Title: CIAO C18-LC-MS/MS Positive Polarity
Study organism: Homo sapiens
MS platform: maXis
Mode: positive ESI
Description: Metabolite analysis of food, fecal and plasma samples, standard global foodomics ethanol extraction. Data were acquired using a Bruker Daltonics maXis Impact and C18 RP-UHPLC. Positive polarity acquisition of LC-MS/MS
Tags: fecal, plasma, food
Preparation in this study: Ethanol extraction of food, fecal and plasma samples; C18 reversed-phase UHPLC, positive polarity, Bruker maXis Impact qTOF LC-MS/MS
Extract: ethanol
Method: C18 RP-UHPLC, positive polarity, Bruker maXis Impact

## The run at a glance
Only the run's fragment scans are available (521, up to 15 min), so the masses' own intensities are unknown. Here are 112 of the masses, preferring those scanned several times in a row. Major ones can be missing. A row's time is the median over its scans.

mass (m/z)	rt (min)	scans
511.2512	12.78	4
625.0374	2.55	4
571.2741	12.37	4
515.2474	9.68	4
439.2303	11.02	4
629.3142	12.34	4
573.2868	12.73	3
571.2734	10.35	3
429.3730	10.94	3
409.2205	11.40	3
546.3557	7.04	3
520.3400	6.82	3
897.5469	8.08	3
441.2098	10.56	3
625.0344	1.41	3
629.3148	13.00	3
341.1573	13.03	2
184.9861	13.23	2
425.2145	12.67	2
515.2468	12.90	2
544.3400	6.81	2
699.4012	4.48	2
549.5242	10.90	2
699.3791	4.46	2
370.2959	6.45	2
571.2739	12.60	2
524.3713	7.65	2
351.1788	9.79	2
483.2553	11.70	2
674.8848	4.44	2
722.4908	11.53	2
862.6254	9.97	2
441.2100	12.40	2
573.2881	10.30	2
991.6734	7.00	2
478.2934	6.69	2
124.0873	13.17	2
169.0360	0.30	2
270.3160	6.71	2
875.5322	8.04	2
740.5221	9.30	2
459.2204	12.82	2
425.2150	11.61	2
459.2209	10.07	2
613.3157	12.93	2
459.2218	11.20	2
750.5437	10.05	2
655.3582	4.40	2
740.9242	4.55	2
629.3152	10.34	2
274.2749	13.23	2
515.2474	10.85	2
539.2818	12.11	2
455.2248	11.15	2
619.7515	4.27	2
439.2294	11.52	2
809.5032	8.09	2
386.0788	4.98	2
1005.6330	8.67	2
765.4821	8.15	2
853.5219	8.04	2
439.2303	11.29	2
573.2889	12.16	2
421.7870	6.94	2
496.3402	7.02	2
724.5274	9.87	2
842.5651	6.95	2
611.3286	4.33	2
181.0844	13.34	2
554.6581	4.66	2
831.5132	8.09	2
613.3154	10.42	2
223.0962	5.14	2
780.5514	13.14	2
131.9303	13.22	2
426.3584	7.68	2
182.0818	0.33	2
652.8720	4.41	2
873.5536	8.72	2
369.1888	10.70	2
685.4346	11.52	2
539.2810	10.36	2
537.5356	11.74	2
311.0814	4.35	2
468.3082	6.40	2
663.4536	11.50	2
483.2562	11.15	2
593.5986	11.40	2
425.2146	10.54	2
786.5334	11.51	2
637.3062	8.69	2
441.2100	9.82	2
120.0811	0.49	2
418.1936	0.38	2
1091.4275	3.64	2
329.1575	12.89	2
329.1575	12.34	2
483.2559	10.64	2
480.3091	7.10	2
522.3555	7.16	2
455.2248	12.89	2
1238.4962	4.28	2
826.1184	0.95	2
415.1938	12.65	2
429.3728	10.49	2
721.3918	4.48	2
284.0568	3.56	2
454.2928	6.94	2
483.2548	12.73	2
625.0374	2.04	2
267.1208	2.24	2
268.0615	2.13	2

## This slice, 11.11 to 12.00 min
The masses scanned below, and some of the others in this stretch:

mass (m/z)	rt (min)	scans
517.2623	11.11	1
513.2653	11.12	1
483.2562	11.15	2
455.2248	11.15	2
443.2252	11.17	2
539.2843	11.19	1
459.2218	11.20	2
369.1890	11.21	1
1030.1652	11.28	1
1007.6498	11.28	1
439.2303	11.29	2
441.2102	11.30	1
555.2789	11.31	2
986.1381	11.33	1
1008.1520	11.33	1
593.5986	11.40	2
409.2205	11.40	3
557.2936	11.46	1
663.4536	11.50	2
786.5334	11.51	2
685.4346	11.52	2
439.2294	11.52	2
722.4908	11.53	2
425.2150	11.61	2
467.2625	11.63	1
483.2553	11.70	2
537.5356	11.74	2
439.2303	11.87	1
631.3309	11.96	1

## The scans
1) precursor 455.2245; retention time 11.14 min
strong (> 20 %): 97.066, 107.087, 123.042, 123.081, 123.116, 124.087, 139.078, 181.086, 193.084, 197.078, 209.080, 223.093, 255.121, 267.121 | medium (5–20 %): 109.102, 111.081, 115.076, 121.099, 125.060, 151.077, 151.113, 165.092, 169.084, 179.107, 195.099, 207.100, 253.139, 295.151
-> By mass alone: 151.113 C10H15O+, 124.087 C6H10N3+, 115.076 C6H11O2+, 111.081 C7H11O+, 109.102 C8H13+. No formula scored well. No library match.

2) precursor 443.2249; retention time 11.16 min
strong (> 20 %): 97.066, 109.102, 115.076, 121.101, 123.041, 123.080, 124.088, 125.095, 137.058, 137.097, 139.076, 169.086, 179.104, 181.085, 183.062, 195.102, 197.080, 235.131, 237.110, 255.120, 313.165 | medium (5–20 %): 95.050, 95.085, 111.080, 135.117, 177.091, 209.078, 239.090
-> By mass alone: 139.076 C8H11O2+, 137.097 C9H13O+, 135.117 C10H15+, 121.101 C9H13+, 115.076 C6H11O2+, 109.102 C8H13+, 97.066 C6H9O+, 95.085 C7H11+, 95.050 C6H7O+. No formula scored well. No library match.

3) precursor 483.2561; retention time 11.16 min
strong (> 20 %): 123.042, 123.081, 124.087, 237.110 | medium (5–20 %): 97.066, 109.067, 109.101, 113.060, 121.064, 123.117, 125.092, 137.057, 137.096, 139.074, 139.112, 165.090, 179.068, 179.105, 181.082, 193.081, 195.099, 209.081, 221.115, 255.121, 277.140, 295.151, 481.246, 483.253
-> By mass alone: 124.087 C6H10N3+, 123.117 C9H15+, 113.060 C6H9O2+, 109.101 C8H13+, 97.066 C6H9O+. No formula scored well. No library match.

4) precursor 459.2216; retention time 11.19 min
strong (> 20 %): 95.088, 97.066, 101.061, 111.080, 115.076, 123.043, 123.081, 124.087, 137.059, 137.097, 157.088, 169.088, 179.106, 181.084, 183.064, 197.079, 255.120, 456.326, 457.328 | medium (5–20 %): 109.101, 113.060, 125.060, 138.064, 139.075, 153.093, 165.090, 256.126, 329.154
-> By mass alone: 137.097 C9H13O+, 124.087 C6H10N3+, 115.076 C6H11O2+, 113.060 C6H9O2+, 109.101 C8H13+, 101.061 C5H9O2+. No formula scored well. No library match.

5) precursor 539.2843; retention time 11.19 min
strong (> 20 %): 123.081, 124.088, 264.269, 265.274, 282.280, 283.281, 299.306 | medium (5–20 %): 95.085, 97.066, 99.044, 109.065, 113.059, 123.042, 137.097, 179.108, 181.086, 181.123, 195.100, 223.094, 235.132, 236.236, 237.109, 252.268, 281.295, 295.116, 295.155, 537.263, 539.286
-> By mass alone: 137.097 C9H13O+, 109.065 C7H9O+, 99.044 C5H7O2+, 97.066 C6H9O+, 95.085 C7H11+. No formula scored well. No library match.

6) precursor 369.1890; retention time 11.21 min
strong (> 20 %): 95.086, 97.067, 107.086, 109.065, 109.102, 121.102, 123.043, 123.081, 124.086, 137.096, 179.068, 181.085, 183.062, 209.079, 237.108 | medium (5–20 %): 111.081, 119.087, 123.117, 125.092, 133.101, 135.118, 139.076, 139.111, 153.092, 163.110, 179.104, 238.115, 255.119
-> Tentative composition C17H30NaO7+. This ion alone may not settle the call. Confidence 0.66.
Fragment ions: 95.086 C7H11+ | 107.086 C8H11+ | 109.065 C7H9O+ | 109.102 C8H13+ | 111.081 C7H11O+ | 119.087 C9H11+ | 121.102 C9H13+ | 123.117 C9H15+ | 133.101 C10H13+ | 135.118 C10H15+ | 137.096 C9H13O+ | 139.076 C8H11O2+ | 139.111 C7H16NaO+ | 153.092 C9H13O2+ | 163.110 C9H16NaO+ | 179.104 C9H16NaO2+ | 183.062 C7H12NaO4+

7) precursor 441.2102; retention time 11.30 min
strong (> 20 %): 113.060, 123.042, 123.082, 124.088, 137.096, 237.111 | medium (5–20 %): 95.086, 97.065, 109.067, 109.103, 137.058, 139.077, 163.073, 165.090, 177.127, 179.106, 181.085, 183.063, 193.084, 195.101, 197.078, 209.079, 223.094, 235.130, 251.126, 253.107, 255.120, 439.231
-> By mass alone: 113.060 C6H9O2+, 95.086 C7H11+. No formula scored well. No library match.

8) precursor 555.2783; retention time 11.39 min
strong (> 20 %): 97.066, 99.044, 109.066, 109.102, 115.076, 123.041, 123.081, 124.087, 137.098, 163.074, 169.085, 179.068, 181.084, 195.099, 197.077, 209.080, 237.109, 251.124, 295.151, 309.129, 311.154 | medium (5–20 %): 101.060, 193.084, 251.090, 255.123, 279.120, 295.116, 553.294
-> By mass alone: 124.087 C6H10N3+, 115.076 C6H11O2+, 109.102 C8H13+, 101.060 C5H9O2+, 97.066 C6H9O+. No formula scored well. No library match.

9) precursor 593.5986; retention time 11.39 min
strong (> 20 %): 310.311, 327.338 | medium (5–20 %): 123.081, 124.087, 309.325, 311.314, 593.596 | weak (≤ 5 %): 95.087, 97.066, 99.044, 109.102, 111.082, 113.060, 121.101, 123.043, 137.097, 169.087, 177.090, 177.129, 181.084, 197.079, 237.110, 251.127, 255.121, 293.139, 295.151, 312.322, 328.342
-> Tentatively CCCCCCCCCCCCCCCCCC(=O)NCCNC(=O)CCCCCCCCCCCCCCCCC or a related isomer (C38H76N2O2, [M+H]+). Confidence 0.68.
Fragment ions: 310.311 C20H40NO+ | 327.338 C20H43N2O+ | 593.596 C38H77N2O2+ (precursor)

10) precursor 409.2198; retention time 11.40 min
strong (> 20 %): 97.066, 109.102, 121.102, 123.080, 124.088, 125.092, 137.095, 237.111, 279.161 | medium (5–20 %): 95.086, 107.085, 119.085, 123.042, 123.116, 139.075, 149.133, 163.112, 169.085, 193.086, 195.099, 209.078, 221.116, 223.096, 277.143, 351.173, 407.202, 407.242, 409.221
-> By mass alone: 149.133 C11H17+, 109.102 C8H13+, 107.085 C8H11+, 95.086 C7H11+. No formula scored well. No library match.

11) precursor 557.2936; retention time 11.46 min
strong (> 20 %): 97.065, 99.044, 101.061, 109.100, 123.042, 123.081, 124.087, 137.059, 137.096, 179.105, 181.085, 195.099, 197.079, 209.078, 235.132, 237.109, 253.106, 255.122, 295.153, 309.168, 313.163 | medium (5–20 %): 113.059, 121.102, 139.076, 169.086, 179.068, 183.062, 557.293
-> By mass alone: 139.076 C8H11O2+, 124.087 C6H10N3+, 101.061 C5H9O2+. No formula scored well. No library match.

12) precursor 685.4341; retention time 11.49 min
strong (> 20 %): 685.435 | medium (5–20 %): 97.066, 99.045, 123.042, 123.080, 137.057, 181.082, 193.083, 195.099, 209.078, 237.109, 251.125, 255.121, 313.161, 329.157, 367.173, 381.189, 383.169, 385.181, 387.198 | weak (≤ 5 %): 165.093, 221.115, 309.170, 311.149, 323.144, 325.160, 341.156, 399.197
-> Composition C42H63NaO4P+; not identified further. This ion alone may not settle the call.

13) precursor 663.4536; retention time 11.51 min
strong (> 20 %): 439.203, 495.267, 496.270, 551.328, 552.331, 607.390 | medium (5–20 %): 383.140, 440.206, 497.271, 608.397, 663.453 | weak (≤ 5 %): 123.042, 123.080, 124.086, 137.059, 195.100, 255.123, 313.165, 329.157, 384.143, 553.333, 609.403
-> C42H63O4P, seen as [M+H]+. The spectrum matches Tris(2,4-di-tert-butylphenyl)phosphate, CC(C)(C)c1ccc(OP(=O)(Oc2ccc(C(C)(C)C)cc2C(C)(C)C)Oc2ccc(C(C)(C)C)cc2C(C)(C)C)c(C(C)(C)C)c1 (MSI level 2). Class: Organic phosphoric acids and derivatives.
Fragment ions: 383.140 C22H24O4P+ | 439.203 C26H32O4P+ | 495.267 C30H40O4P+ | 551.328 C34H48O4P+ | 663.453 C42H64O4P+ (precursor)

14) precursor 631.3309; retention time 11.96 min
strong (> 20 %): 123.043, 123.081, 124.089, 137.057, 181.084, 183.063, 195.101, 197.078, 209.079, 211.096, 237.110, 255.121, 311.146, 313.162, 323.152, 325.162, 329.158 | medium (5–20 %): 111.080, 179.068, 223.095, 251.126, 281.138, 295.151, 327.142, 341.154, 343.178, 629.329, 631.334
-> No formula scored well. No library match.

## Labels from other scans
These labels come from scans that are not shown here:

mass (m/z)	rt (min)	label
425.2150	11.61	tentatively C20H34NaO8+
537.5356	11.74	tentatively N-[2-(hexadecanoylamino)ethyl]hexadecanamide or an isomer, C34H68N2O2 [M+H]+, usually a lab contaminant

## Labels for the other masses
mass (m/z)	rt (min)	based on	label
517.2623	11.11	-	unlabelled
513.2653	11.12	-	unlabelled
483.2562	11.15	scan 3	unlabelled
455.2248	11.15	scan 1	unlabelled
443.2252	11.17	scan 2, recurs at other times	unlabelled (perhaps background, or a peak's tail)
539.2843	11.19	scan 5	unlabelled
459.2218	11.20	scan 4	unlabelled
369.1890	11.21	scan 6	tentatively C17H30NaO7+
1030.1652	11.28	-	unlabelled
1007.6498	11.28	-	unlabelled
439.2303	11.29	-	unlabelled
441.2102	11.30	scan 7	unlabelled
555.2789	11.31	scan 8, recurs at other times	unlabelled (perhaps background, or a peak's tail)
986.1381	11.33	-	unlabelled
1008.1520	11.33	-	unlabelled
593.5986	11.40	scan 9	tentatively CCCCCCCCCCCCCCCCCC(=O)NCCNC(=O)CCCCCCCCCCCCCCCCC or an isomer, C38H76N2O2 [M+H]+, usually a lab contaminant
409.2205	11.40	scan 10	unlabelled
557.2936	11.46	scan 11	unlabelled
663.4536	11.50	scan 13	putatively Tris(2,4-di-tert-butylphenyl)phosphate, C42H63O4P [M+H]+, usually a lab contaminant
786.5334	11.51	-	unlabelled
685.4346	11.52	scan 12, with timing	probably [M+Na]+ of the molecule that gives 663.4536 (putatively Tris(2,4-di-tert-butylphenyl)phosphate), usually a lab contaminant
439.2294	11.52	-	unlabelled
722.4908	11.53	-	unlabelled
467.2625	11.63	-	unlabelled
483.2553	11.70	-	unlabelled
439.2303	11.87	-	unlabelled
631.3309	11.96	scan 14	unlabelled

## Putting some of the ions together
- At 11.50 min, 2 masses probably come from one molecule, putatively Tris(2,4-di-tert-butylphenyl)phosphate (C42H63O4P), usually a lab contaminant: 663.4536 [M+H]+ and 685.4346 [M+Na]+.